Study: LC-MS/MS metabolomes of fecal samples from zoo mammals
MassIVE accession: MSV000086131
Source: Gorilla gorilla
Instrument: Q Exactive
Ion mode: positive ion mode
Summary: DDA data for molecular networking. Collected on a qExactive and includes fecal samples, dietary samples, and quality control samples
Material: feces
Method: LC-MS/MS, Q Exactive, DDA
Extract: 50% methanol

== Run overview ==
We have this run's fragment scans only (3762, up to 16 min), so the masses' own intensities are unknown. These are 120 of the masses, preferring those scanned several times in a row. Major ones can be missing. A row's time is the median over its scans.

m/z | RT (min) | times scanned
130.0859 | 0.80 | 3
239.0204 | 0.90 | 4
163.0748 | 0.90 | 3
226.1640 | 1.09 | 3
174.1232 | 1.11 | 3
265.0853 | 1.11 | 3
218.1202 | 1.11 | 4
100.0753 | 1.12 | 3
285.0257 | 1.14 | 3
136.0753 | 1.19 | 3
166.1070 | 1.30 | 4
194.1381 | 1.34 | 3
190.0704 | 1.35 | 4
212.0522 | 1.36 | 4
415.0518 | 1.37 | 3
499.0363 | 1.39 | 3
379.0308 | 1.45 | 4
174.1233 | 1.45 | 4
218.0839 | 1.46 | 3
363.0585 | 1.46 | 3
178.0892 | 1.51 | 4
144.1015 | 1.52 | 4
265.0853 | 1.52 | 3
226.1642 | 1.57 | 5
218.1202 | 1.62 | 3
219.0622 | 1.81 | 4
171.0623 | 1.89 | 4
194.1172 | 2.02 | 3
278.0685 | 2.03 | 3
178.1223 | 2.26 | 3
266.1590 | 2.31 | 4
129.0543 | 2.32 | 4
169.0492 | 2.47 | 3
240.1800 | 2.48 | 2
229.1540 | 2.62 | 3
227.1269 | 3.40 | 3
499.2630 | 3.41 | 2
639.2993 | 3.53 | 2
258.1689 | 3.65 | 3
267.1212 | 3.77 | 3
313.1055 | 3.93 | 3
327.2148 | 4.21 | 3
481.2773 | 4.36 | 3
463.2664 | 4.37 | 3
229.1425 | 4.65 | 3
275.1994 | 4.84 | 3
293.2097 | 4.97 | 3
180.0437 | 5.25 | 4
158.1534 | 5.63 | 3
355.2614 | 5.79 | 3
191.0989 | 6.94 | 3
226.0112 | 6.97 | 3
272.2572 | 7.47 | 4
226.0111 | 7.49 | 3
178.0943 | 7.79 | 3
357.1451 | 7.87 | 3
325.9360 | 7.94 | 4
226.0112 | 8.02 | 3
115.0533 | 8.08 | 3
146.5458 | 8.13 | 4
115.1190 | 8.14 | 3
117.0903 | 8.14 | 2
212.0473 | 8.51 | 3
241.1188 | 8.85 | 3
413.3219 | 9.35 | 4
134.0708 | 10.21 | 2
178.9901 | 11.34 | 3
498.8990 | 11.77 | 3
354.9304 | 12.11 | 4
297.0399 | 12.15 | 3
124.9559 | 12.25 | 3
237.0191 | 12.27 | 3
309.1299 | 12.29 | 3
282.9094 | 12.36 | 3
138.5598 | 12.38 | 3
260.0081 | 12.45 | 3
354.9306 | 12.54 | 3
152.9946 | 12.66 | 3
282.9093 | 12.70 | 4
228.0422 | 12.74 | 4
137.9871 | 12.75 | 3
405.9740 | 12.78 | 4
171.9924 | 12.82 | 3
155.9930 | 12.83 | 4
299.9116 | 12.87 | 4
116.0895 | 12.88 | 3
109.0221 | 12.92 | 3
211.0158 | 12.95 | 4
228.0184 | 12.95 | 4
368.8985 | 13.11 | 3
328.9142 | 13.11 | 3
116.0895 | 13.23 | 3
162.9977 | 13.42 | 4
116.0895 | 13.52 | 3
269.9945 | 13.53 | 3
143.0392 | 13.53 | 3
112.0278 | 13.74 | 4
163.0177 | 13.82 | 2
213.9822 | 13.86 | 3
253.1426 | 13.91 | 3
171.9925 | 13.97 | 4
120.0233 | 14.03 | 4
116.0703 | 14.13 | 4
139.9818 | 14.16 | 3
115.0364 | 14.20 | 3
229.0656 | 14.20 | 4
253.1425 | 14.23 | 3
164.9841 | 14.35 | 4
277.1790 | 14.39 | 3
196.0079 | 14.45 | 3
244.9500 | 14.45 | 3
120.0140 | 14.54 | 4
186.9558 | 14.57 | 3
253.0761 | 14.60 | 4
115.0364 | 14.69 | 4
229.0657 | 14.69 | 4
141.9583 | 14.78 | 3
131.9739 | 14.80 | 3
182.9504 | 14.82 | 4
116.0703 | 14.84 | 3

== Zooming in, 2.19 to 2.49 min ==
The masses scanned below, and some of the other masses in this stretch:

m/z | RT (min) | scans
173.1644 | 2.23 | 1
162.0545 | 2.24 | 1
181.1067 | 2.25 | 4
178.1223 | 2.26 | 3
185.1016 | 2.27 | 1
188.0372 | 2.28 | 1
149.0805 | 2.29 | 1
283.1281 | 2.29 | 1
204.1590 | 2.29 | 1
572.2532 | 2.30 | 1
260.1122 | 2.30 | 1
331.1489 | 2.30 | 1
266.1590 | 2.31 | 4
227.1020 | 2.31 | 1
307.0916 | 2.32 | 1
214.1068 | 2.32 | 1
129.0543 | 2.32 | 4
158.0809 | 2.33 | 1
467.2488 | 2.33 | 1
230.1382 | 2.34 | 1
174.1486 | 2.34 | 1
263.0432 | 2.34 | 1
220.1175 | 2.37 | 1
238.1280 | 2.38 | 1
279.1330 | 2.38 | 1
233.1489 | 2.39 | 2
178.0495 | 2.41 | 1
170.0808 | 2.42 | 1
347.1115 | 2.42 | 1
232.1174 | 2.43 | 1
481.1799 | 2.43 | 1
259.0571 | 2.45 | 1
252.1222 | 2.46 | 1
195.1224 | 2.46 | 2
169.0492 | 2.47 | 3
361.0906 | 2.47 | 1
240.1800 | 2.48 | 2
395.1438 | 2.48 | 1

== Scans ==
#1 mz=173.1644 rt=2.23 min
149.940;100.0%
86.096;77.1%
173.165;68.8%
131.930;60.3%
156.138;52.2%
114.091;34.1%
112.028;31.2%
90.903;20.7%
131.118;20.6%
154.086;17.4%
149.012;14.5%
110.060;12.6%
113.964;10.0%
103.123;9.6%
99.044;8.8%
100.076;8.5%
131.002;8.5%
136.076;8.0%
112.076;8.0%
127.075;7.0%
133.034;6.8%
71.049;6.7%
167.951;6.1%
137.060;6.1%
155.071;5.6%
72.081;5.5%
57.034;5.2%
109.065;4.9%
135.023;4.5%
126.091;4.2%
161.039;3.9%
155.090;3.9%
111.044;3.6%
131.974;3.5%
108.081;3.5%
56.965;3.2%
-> The ion is C9H21N2O+. This scan alone may not settle the call. Some main peaks are unassigned, so the spectrum may be mixed.

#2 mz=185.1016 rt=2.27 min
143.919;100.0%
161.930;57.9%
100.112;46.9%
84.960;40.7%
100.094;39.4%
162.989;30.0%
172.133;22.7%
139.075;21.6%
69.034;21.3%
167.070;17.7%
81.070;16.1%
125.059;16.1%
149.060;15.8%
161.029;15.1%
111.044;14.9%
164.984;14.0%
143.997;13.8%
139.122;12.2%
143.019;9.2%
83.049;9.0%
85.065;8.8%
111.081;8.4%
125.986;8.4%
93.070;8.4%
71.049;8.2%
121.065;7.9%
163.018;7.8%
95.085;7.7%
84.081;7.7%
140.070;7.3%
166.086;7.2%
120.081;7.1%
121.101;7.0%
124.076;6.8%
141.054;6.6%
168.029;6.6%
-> Small ions: 140.070 C7H10NO2+, 111.081 C7H11O+, 85.065 C5H9O+, 84.081 C5H10N+, 69.034 C4H5O+.

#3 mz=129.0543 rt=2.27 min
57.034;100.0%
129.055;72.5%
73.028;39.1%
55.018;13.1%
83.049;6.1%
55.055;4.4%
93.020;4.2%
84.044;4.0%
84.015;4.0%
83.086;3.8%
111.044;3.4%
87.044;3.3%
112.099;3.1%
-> The ion is C6H9O3+. Confidence 0.99.
Peak formulas, by exact mass:
129.055 C6H9O3+ precursor
83.049 C5H7O+ (CH2O2 lost)
73.028 C3H5O2+ (C3H4O lost)
57.034 C3H5O+ (C3H4O2 lost)
55.055 C4H7+ (C2H2O3 lost)
55.018 C3H3O+ (C3H6O2 lost)

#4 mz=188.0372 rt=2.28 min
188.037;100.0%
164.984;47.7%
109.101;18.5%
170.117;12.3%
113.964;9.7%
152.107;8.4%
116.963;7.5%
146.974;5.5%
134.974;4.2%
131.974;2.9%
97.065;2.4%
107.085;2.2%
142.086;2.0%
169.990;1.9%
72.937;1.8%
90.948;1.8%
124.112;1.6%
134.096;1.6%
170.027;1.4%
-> No confident match or formula.

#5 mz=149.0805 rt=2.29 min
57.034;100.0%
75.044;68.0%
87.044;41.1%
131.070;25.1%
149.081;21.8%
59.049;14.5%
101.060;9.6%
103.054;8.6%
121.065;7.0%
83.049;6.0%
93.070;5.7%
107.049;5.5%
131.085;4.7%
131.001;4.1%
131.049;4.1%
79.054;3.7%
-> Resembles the [M+H]+ spectrum of Ethylene glycol diglycidyl ether (C(COCC1CO1)OCC1CO1, m/z 175.0965); the precursor differs by -C2H2. Likely C6H12O4, observed as [M+H]+. The formula is firmer than the structure.
Peak formulas, by exact mass:
149.081 C6H13O4+ precursor
131.070 C6H11O3+ (H2O lost)
101.060 C5H9O2+ (CH4O2 lost)
87.044 C4H7O2+ (C2H6O2 lost)
83.049 C5H7O+
75.044 C3H7O2+ (C3H6O2 lost)
59.049 C3H7O+ (C3H6O3 lost)
57.034 C3H5O+ (C3H8O3 lost)

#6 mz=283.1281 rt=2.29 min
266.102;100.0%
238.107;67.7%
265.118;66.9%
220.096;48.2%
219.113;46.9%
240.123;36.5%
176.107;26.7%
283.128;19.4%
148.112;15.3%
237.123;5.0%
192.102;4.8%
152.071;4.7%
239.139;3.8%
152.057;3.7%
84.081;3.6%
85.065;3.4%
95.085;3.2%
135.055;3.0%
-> Likely formula C13H18N2O5 ([M+H]+, ion C13H19N2O5+). Confidence 0.83.
Peak formulas, by exact mass:
283.128 C13H19N2O5+ precursor
266.102 C13H16NO5+ (NH3 lost)
265.118 C13H17N2O4+ (H2O lost)
240.123 C12H18NO4+ (HNCO lost)
238.107 C12H16NO4+ (CH3NO lost)
237.123 C12H17N2O3+ (CH2O2 lost)
220.096 C12H14NO3+ (CH5NO2 lost)
219.113 C12H15N2O2+ (CH2O2 + H2O lost)
192.102 C11H14NO2+ (C2H5NO3 lost)
176.107 C11H14NO+
152.071 C8H10NO2+
148.112 C10H14N+

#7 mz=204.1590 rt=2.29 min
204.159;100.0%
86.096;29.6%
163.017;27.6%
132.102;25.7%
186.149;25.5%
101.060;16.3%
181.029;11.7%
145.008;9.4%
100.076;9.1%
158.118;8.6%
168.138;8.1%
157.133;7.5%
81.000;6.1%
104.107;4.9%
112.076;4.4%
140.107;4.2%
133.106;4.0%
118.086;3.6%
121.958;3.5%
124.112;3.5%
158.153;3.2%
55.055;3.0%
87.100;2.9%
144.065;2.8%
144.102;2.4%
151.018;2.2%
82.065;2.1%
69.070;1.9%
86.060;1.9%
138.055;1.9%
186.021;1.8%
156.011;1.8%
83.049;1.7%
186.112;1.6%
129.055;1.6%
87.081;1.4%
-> Likely formula C10H21NO3 ([M+H]+, ion C10H22NO3+). Confidence 0.89.
Peak formulas, by exact mass:
204.159 C10H22NO3+ precursor
186.149 C10H20NO2+ (H2O lost)
168.138 C10H18NO+ (2 H2O lost)
158.153 C9H20NO+ (CH2O2 lost)
158.118 C8H16NO2+ (C2H6O lost)
144.102 C7H14NO2+ (C3H8O lost)
140.107 C8H14NO+
132.102 C6H14NO2+ (C4H8O lost)
124.112 C8H14N+
118.086 C5H12NO2+ (C5H10O lost)
112.076 C6H10NO+
104.107 C5H14NO+
101.060 C5H9O2+
100.076 C5H10NO+
87.081 C5H11O+
86.096 C5H12N+
86.060 C4H8NO+
83.049 C5H7O+
82.065 C5H8N+
69.070 C5H9+
55.055 C4H7+

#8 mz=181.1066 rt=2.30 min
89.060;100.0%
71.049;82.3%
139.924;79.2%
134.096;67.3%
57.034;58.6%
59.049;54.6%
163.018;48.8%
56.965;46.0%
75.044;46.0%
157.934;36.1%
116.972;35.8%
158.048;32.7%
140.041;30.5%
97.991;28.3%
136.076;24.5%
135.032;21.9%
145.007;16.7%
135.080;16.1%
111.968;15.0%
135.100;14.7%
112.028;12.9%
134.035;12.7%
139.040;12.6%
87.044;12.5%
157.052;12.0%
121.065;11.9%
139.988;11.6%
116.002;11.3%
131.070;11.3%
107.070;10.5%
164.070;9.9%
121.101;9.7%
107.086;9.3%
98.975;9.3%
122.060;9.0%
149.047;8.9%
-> The ion is C7H17O5+. This scan alone may not settle the call. Some main peaks are unassigned, so the spectrum may be mixed.

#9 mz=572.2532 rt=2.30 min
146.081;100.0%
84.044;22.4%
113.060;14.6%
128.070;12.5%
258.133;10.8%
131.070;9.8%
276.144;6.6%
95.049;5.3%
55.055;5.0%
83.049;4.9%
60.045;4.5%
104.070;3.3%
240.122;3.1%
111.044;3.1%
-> Ion formula probably C23H42NO15+. Confidence 0.70.
Peak formulas, by exact mass:
276.144 C12H22NO6+
258.133 C12H20NO5+
146.081 C6H12NO3+
131.070 C6H11O3+
128.070 C6H10NO2+
113.060 C6H9O2+
95.049 C6H7O+
84.044 C4H6NO+
83.049 C5H7O+
60.045 C2H6NO+
55.055 C4H7+

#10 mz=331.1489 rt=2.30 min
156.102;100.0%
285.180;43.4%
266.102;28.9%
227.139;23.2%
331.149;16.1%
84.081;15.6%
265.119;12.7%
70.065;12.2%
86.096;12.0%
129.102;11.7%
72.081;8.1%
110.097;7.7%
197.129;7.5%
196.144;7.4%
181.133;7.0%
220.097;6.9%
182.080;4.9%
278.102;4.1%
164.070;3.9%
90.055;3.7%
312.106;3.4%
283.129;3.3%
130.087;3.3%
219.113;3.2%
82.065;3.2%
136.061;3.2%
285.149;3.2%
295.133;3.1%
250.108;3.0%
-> Ion formula probably C14H23N2O7+. Confidence 0.51.
Peak formulas, by exact mass:
331.149 C14H23N2O7+ precursor
278.102 C14H16NO5+ (2 H2O + NH3 lost)
266.102 C13H16NO5+
265.119 C13H17N2O4+
227.139 C11H19N2O3+
220.097 C12H14NO3+
197.129 C10H17N2O2+
181.133 C10H17N2O+
156.102 C8H14NO2+
129.102 C6H13N2O+
110.097 C7H12N+
86.096 C5H12N+
84.081 C5H10N+
72.081 C4H10N+
70.065 C4H8N+

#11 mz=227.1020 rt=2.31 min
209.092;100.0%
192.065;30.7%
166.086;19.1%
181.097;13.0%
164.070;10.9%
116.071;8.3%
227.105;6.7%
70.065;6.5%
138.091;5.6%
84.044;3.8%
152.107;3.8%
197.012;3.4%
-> Likely formula C10H14N2O4 ([M+H]+, ion C10H15N2O4+). Confidence 0.86.
Peak formulas, by exact mass:
227.105 C10H15N2O4+ precursor
209.092 C10H13N2O3+ (H2O lost)
192.065 C10H10NO3+ (H2O + NH3 lost)
181.097 C9H13N2O2+ (CH2O2 lost)
166.086 C9H12NO2+ (CH3NO2 lost)
164.070 C9H10NO2+ (CH5NO2 lost)
138.091 C8H12NO+ (C2H3NO3 lost)
116.071 C5H10NO2+
70.065 C4H8N+

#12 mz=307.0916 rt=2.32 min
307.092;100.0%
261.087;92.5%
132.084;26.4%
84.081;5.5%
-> Ion formula probably C14H15N2O6+. Confidence 0.65.
Peak formulas, by exact mass:
307.092 C14H15N2O6+ precursor
261.087 C13H13N2O4+ (CH2O2 lost)
84.081 C5H10N+
Possible structures for C14H14N2O6 [M+H]+ (probability):
O=C(O)C(Cc1c[nH]c2ccccc12)NC(=O)C(O)C(=O)O (in silico) 0.13
not listed 0.87

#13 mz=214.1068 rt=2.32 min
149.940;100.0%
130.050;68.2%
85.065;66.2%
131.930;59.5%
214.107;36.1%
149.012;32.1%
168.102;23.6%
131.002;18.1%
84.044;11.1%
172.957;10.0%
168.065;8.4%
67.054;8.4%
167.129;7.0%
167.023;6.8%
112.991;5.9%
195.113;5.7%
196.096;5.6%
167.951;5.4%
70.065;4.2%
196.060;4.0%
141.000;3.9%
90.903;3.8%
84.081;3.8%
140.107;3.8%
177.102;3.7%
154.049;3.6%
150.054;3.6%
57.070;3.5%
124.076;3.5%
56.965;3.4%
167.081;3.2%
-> The ion is C10H16NO4+. Possibly formed in the source. Some main peaks are unassigned, so the spectrum may be mixed.

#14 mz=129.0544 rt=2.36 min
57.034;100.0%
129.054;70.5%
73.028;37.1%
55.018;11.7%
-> The ion is C6H9O3+. Confidence 0.99.
Peak formulas, by exact mass:
129.054 C6H9O3+ precursor
73.028 C3H5O2+ (C3H4O lost)
57.034 C3H5O+ (C3H4O2 lost)
55.018 C3H3O+ (C3H6O2 lost)

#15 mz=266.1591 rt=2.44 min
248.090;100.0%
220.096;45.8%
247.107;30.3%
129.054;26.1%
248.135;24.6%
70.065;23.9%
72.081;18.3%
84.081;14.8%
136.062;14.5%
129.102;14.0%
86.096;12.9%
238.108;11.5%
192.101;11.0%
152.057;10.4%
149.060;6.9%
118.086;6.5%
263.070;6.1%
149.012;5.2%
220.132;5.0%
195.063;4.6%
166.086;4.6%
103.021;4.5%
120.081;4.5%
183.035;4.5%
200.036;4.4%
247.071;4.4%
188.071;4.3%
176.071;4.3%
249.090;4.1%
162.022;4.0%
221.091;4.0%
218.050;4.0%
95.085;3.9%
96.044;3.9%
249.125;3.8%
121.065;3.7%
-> Ion formula probably C11H24NO6+. This ion alone may not settle the call.

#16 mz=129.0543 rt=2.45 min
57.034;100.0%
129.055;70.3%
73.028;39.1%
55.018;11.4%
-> The ion is C6H9O3+. Confidence 0.99.
Peak formulas, by exact mass:
129.055 C6H9O3+ precursor
73.028 C3H5O2+ (C3H4O lost)
57.034 C3H5O+ (C3H4O2 lost)
55.018 C3H3O+ (C3H6O2 lost)

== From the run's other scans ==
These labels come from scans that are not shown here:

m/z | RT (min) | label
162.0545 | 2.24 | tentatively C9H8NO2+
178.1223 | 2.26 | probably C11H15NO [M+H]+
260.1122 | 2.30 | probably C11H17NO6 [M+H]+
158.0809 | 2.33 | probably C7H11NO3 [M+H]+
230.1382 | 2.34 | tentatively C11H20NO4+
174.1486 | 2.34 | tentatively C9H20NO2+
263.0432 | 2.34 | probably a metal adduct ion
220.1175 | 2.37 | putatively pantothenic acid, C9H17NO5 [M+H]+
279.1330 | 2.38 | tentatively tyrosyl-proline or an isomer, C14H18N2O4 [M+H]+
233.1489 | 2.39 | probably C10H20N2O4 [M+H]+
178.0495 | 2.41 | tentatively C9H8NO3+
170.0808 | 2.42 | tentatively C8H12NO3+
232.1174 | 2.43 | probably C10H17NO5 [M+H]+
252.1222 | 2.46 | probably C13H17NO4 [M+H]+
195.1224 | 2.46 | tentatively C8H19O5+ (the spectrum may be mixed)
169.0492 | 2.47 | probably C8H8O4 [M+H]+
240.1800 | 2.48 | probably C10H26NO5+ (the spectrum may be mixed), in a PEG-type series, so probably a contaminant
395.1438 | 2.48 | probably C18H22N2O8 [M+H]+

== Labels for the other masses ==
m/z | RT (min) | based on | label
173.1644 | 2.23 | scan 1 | probably C9H21N2O+ (the spectrum may be mixed)
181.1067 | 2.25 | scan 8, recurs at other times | probably C7H17O5+ (the spectrum may be mixed) (perhaps background, or a peak's tail)
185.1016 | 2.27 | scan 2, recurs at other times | unknown (perhaps background, or a peak's tail)
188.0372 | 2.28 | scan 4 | unknown
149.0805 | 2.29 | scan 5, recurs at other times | probably C6H12O4 [M+H]+ (perhaps background, or a peak's tail)
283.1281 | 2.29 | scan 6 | probably C13H18N2O5 [M+H]+
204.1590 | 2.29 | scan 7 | probably C10H21NO3 [M+H]+
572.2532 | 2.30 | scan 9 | tentatively C23H42NO15+
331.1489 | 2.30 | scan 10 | tentatively C14H23N2O7+
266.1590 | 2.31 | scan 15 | tentatively C11H24NO6+
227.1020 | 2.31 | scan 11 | probably C10H14N2O4 [M+H]+
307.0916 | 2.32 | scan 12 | tentatively C14H15N2O6+
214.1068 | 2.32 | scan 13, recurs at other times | probably C10H16NO4+ (the spectrum may be mixed) (perhaps background, or a peak's tail)
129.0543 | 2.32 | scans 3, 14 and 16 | C6H9O3+
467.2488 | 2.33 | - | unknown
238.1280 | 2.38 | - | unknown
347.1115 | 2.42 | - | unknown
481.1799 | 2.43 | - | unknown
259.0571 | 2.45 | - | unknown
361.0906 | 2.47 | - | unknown